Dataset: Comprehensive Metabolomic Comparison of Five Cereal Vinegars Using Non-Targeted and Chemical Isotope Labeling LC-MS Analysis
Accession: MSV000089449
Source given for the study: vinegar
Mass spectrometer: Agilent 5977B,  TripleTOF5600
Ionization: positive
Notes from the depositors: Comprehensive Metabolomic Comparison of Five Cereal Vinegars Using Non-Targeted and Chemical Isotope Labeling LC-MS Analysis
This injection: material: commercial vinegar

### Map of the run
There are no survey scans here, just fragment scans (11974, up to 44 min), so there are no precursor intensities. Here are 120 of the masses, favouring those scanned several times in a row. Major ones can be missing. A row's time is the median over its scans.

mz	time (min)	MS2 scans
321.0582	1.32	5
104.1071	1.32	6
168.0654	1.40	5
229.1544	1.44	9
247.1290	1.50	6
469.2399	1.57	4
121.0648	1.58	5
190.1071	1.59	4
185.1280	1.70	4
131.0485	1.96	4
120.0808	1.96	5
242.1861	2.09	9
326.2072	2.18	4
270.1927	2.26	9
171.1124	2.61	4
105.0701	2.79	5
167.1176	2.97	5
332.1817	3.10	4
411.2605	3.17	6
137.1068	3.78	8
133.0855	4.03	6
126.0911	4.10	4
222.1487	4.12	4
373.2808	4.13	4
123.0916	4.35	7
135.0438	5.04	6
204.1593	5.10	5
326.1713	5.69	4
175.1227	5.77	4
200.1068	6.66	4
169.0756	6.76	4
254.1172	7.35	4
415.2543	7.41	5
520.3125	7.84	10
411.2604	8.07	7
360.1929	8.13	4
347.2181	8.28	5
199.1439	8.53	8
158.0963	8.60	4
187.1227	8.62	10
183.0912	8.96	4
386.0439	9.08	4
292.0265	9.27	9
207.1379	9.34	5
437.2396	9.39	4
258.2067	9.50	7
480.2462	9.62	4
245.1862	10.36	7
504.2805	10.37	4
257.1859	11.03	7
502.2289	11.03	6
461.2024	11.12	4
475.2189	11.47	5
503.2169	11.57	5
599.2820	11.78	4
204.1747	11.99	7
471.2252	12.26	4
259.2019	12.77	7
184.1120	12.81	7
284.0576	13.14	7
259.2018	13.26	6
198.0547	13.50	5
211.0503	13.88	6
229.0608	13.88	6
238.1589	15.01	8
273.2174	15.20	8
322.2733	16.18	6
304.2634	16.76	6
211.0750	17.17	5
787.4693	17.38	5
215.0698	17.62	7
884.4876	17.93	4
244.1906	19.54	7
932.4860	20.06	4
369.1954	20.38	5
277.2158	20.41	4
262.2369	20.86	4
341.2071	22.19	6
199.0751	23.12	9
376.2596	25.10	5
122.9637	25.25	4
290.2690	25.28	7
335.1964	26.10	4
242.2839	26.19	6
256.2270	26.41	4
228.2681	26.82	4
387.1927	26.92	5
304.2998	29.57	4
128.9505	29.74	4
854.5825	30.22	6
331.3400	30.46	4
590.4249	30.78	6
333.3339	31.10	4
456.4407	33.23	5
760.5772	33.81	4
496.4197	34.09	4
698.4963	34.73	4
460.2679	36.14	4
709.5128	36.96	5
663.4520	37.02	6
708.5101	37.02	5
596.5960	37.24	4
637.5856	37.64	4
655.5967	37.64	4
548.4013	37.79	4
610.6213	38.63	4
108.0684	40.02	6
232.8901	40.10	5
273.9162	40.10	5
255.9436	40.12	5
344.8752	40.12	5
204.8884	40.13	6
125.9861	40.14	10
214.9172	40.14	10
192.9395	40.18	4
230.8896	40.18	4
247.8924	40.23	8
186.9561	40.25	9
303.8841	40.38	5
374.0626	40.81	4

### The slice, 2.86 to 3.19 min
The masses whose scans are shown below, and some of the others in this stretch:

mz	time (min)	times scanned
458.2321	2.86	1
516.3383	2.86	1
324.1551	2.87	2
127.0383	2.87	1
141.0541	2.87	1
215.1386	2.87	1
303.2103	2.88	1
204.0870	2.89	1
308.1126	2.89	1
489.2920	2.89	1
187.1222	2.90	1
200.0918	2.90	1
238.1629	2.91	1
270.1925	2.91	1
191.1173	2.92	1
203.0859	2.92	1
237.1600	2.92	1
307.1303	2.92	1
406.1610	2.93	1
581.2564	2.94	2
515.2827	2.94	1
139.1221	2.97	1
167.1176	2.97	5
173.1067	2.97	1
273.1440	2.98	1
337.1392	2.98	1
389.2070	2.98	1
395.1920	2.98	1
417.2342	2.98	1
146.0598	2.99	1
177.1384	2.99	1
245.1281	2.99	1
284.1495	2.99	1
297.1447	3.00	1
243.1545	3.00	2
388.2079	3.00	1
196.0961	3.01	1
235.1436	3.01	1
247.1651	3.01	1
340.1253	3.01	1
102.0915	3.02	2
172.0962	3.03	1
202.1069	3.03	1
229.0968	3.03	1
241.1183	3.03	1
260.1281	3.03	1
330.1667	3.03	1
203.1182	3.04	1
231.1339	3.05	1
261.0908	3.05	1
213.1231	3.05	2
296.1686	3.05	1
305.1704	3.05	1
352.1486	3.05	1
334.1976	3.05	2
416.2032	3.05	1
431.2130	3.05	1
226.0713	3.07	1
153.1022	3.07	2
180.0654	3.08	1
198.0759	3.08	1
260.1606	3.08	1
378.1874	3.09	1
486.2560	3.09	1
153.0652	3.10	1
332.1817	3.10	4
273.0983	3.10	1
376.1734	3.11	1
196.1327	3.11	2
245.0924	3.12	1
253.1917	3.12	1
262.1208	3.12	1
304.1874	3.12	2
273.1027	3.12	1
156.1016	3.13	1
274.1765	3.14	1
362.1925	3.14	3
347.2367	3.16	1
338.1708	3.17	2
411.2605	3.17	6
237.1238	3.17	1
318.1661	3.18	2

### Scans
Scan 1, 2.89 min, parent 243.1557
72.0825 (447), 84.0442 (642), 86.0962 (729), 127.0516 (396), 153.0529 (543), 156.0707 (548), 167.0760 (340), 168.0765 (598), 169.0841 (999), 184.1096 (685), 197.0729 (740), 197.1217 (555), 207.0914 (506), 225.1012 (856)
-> Low-mass fragments fit 168.0765 C7H10N3O2+.

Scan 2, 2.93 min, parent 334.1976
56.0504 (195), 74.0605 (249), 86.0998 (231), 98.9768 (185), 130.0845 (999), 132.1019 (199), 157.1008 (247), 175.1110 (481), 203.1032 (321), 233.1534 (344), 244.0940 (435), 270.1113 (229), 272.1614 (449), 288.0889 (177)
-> Low-mass fragments fit 74.0605 C3H8NO+, 56.0504 C3H6N+.

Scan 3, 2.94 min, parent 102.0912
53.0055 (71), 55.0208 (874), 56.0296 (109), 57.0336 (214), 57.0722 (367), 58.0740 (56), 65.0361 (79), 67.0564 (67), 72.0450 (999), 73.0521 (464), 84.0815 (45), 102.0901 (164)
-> Ion formula probably C5H12NO+. This spectrum alone may not be enough to confirm it. Estimated probability 0.79.

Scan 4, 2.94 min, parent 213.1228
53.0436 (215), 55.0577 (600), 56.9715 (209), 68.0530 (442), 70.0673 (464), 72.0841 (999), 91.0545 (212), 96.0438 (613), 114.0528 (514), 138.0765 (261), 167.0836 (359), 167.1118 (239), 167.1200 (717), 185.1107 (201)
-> Ion formula probably C10H17N2O3+. May be an in-source fragment. Much of the strong signal is not assigned to this ion.

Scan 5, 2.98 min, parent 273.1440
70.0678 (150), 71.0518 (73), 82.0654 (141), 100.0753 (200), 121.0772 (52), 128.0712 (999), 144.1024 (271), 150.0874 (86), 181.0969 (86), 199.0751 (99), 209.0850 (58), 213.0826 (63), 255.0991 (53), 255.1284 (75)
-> Ion C12H21N2O5+, likely [M+H]+ of C12H20N2O5; structure open. Estimated probability 0.80.

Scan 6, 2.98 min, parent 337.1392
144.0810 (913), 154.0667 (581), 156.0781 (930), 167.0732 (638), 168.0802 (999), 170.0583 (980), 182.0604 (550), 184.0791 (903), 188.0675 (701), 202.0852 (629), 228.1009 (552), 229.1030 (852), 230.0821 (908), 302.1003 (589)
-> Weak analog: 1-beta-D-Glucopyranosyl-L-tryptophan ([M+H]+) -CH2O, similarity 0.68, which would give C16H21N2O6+. Low-mass fragments fit 144.0810 C10H10N+.

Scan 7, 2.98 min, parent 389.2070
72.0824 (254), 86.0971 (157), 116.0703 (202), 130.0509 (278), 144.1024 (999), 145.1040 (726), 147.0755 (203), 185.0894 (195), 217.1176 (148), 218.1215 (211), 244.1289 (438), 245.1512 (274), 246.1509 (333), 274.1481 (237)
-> Ion C21H29N2O5+, likely [M+H]+ of C21H28N2O5; structure open. Estimated probability 0.85.

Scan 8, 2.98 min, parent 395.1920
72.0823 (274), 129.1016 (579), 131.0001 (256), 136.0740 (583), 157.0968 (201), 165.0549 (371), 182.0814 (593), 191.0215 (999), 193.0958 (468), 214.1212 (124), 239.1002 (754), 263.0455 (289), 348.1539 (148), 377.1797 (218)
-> Ion C18H27N4O6+, likely [M+H]+ of C18H26N4O6; structure open. Estimated probability 1.00. Class: Polypeptides.
Ranked candidates for C18H26N4O6 [M+H]+:
CC(C)C(NC(=O)CN)C(=O)NCC(=O)NC(Cc1ccc(O)cc1)C(=O)O (in silico): 0.14
other: 0.86

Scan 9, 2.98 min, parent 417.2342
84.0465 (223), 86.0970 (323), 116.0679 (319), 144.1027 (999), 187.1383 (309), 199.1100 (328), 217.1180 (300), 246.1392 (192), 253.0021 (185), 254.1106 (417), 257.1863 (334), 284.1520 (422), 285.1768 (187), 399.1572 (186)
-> Low-mass fragments fit 144.1027 C7H14NO2+, 86.0970 C5H12N+. Possible markers: 86.0970 (leucine or isoleucine immonium).

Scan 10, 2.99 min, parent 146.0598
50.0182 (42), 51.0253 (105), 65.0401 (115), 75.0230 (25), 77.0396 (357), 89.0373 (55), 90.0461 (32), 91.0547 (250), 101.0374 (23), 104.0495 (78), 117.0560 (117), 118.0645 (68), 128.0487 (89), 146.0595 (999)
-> The ion is C9H8NO+. Estimated probability 1.00. Class: Quinolines and derivatives.

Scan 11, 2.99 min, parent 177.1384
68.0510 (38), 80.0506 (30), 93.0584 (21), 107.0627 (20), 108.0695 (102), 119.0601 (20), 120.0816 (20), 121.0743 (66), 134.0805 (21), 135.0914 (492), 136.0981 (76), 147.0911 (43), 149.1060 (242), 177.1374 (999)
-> Ion C11H17N2+, likely [M+H]+ of C11H16N2; structure open. Estimated probability 0.99.
Ranked candidates for C11H16N2 [M+H]+:
1,2,3,4,6,7,8,9-octahydropyrido[1,2-a]benzimidazole, C1CCc2c(nc3n2CCCC3)C1: 0.11
other: 0.89

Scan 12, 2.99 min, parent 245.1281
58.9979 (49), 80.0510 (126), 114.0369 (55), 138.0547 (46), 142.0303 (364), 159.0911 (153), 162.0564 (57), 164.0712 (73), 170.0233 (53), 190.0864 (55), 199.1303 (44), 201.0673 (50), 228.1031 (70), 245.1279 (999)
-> The ion is C14H17N2O2+.

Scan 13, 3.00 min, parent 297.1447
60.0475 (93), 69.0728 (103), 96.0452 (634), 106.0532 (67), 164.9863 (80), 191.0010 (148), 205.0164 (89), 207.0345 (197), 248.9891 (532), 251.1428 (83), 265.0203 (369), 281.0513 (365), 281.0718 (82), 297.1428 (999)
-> Low-mass fragments fit 96.0452 C5H6NO+.

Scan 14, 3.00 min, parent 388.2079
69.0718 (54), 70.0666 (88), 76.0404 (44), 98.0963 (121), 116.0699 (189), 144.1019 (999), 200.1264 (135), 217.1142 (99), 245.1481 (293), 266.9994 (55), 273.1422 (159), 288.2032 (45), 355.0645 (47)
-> Low-mass fragments fit 116.0699 C5H10NO2+, 98.0963 C6H12N+.

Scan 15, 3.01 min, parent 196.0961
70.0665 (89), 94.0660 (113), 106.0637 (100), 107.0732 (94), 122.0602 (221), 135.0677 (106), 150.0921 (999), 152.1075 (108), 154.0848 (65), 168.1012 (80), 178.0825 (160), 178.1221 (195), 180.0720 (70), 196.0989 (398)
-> Ion C10H14NO3+, likely [M+H]+ of C10H13NO3; structure open. Estimated probability 0.83.

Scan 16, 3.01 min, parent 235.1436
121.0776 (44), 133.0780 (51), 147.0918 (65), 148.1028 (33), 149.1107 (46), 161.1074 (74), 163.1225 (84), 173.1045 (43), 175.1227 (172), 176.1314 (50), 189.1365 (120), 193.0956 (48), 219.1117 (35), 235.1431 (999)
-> Ion formula probably C13H19N2O2+. This spectrum alone may not be enough to confirm it. Estimated probability 0.60.

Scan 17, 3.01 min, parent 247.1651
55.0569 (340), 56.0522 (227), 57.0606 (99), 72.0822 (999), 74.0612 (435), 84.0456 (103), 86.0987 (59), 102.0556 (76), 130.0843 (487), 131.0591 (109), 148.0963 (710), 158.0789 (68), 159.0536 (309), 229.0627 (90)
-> Low-mass fragments fit 148.0963 C6H14NO3+, 102.0556 C4H8NO2+, 84.0456 C4H6NO+, 74.0612 C3H8NO+.

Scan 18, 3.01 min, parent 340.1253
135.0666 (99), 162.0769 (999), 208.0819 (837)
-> Ion C13H18N5O6+, likely [M+H]+ of C13H17N5O6; structure open. Estimated probability 0.76. Class: Purine nucleosides.
Ranked candidates for C13H17N5O6 [M+H]+:
Loxoribine, C=CCn1c(=O)n(C2OC(CO)C(O)C2O)c2nc(N)nc(O)c21: 0.11
O=C(O)CNCc1ncnc2c1ncn2C1OC(CO)C(O)C1O: 0.03
other: 0.86

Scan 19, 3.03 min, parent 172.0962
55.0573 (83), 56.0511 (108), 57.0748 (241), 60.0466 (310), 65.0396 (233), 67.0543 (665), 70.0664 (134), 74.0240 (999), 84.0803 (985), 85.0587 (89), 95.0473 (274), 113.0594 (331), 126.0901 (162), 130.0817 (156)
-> Ion C8H14NO3+, likely [M+H]+ of C8H13NO3; structure open. Estimated probability 0.91. Class: Carboxylic acids and derivatives.

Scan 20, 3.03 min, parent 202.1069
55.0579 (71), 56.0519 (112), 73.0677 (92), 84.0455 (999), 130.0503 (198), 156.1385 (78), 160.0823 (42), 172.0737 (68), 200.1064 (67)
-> Ion C9H16NO4+, likely [M+H]+ of C9H15NO4; structure open. Estimated probability 0.81. Class: Carboxylic acids and derivatives.

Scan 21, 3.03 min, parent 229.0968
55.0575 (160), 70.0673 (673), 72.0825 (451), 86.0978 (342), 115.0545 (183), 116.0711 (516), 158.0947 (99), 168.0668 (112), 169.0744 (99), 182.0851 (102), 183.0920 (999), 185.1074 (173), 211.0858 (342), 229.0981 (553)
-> Ion formula probably C13H13N2O2+. This spectrum alone may not be enough to confirm it.

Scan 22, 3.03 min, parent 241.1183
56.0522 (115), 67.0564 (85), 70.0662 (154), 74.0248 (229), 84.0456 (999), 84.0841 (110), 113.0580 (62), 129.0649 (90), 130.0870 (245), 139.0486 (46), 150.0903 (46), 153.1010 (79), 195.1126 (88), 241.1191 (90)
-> The ion is C11H17N2O4+. Estimated probability 1.00. Class: Carboxylic acids and derivatives.

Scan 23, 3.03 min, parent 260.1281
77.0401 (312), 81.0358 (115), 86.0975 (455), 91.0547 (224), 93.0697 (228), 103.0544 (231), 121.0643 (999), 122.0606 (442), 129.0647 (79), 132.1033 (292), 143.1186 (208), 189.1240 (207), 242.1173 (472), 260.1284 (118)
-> Ion C15H18NO3+, likely [M+H]+ of C15H17NO3; structure open. Estimated probability 0.87.

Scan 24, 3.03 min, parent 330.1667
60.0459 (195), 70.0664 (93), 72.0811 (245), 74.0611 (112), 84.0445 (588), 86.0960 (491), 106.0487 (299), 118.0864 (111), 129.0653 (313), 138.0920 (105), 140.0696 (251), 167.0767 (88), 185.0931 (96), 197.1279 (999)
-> The ion is C14H24N3O6+. Estimated probability 0.96.
Ranked candidates:
Glu-Ile-Ser, CCC(C)C(NC(=O)C(N)CCC(=O)O)C(=O)NC(CO)C(=O)O as [M+H-H2O]+: 0.09
CCC(C)C(NC(=O)C1CCC(=O)N1)C(=O)NC(CO)C(=O)O as [M+H]+ (in silico): 0.06
other: 0.85

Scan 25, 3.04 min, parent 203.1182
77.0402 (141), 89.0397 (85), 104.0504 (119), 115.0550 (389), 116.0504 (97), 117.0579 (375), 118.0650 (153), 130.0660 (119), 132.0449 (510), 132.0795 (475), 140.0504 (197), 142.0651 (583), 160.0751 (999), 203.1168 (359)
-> [M+H]+ of C12H14N2O; a weak lead is 2'-methylspiro[1H-indole-3,3'-pyrrolidine]-2-one, CC1NCCC12C(=O)Nc1ccccc12 or something close to it. Estimated probability 0.51.
Ranked candidates for C12H14N2O [M+H]+:
2'-methylspiro[1H-indole-3,3'-pyrrolidine]-2-one, CC1NCCC12C(=O)Nc1ccccc12: 0.27
other: 0.73

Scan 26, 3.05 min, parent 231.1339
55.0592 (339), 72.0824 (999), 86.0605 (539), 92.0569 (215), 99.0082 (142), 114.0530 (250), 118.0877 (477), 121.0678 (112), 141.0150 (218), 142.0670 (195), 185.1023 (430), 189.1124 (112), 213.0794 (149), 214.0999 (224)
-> Low-mass fragments fit 99.0082 C4H3O3+, 86.0605 C4H8NO+.

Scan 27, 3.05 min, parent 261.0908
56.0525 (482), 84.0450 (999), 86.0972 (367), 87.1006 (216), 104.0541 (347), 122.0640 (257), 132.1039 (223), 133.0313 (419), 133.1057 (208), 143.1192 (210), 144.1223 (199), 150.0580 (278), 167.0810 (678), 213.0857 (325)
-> [M+H]+ of C10H16N2O4S; a weak lead is PyroGlu-Met, CSCCC(NC(=O)C1CCC(=O)N1)C(=O)O or something close to it. Estimated probability 0.53. Class: Carboxylic acids and derivatives.

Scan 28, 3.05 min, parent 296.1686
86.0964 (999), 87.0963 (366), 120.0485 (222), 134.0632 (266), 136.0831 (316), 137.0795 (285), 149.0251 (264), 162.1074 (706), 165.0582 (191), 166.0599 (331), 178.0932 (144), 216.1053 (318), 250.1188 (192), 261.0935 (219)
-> Low-mass fragments fit 86.0964 C5H12N+. Possible markers: 86.0964 (leucine or isoleucine immonium).

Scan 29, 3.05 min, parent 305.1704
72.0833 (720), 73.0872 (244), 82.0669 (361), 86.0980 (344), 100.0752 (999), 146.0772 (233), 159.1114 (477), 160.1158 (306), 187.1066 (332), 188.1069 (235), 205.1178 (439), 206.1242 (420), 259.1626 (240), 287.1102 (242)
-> No annotation.

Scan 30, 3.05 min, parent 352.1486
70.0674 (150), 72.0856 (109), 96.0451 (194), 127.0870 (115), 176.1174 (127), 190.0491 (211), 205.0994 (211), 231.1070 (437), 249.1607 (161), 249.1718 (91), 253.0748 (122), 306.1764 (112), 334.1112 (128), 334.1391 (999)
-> Neutral losses: H2O to 334.1391, C6H8O6 to 176.1174. Low-mass fragments fit 96.0451 C5H6NO+.

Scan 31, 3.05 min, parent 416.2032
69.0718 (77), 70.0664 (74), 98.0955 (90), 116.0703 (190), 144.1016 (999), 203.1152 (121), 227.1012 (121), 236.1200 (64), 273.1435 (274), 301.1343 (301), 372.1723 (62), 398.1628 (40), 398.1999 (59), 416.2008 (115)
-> Ion formula probably C18H30N3O8+. Estimated probability 0.61.

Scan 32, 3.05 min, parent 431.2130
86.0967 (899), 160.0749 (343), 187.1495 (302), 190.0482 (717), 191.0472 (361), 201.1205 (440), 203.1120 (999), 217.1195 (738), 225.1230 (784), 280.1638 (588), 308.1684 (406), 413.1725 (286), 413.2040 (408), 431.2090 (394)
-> Neutral losses: H2O to 413.2040. Low-mass fragments fit 86.0967 C5H12N+. Possible markers: 86.0967 (leucine or isoleucine immonium).

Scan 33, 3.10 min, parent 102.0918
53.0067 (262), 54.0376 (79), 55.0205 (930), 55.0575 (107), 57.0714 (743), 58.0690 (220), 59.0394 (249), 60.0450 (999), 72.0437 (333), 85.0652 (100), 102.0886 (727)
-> Neutral losses: C3H6 to 60.0450, CH3NO to 57.0714. Low-mass fragments fit 72.0437 C3H6NO+, 60.0450 C2H6NO+.

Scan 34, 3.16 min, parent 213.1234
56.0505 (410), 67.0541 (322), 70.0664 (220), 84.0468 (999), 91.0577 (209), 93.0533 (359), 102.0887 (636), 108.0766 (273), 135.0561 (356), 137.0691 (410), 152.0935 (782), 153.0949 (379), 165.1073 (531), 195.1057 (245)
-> Ion formula probably C10H17N2O3+. This spectrum alone may not be enough to confirm it. Much of the strong signal is not assigned to this ion.

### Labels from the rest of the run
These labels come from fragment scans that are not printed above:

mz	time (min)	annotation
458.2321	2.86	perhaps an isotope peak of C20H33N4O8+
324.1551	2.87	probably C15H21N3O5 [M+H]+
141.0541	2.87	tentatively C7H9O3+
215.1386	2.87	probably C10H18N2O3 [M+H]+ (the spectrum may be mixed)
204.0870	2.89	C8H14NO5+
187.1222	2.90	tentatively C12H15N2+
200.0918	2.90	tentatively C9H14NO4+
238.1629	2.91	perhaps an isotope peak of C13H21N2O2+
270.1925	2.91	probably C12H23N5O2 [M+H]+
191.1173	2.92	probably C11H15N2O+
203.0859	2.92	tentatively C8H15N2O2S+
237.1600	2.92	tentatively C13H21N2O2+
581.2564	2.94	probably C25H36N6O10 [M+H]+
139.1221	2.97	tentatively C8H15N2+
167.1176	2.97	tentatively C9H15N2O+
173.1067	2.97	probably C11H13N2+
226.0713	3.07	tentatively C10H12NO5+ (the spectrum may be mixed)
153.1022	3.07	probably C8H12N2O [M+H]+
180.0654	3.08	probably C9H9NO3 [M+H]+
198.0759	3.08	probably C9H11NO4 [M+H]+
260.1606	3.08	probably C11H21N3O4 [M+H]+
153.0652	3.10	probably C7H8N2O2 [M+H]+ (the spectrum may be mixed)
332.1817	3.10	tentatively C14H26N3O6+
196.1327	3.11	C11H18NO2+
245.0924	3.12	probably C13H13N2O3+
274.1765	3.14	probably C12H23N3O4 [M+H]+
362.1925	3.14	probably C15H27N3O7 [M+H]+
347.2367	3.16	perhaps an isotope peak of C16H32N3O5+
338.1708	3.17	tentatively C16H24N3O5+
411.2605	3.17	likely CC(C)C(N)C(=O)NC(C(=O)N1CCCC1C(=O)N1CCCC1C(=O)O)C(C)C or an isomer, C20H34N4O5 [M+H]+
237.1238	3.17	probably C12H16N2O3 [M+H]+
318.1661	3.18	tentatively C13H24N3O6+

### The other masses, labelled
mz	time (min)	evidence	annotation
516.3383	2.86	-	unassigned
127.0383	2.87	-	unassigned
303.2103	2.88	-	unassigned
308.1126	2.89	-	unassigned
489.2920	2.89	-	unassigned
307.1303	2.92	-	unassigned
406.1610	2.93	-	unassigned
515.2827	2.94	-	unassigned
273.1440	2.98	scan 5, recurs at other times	probably C12H20N2O5 [M+H]+ (perhaps background, or a peak's tail)
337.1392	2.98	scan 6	unassigned
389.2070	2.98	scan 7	probably C21H28N2O5 [M+H]+
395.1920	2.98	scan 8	probably C18H26N4O6 [M+H]+
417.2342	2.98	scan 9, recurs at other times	unassigned (perhaps background, or a peak's tail)
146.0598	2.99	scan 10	C9H8NO+
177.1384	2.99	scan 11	probably C11H16N2 [M+H]+
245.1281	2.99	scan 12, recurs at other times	probably C14H17N2O2+ (perhaps background, or a peak's tail)
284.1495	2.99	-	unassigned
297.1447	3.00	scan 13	unassigned
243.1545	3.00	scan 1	unassigned
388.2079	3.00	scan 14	unassigned
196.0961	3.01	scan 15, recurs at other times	probably C10H13NO3 [M+H]+ (perhaps background, or a peak's tail)
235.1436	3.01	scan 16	tentatively C13H19N2O2+
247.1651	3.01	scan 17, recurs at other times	unassigned (perhaps background, or a peak's tail)
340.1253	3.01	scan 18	probably C13H17N5O6 [M+H]+
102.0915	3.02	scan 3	tentatively C5H12NO+
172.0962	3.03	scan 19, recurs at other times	probably C8H13NO3 [M+H]+ (perhaps background, or a peak's tail)
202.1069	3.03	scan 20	probably C9H15NO4 [M+H]+
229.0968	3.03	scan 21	tentatively C13H13N2O2+
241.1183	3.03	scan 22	C11H17N2O4+
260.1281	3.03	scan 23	probably C15H17NO3 [M+H]+
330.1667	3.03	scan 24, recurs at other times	C14H24N3O6+ (perhaps background, or a peak's tail)
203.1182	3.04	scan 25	tentatively 2'-methylspiro[1H-indole-3,3'-pyrrolidine]-2-one or an isomer, C12H14N2O [M+H]+
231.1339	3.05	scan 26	unassigned
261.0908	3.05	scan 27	tentatively PyroGlu-Met or an isomer, C10H16N2O4S [M+H]+
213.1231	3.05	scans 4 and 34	tentatively C10H17N2O3+ (the spectrum may be mixed)
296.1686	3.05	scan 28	unassigned
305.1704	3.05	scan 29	unassigned
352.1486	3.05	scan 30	unassigned
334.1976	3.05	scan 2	unassigned
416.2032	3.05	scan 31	tentatively C18H30N3O8+
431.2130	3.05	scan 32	unassigned
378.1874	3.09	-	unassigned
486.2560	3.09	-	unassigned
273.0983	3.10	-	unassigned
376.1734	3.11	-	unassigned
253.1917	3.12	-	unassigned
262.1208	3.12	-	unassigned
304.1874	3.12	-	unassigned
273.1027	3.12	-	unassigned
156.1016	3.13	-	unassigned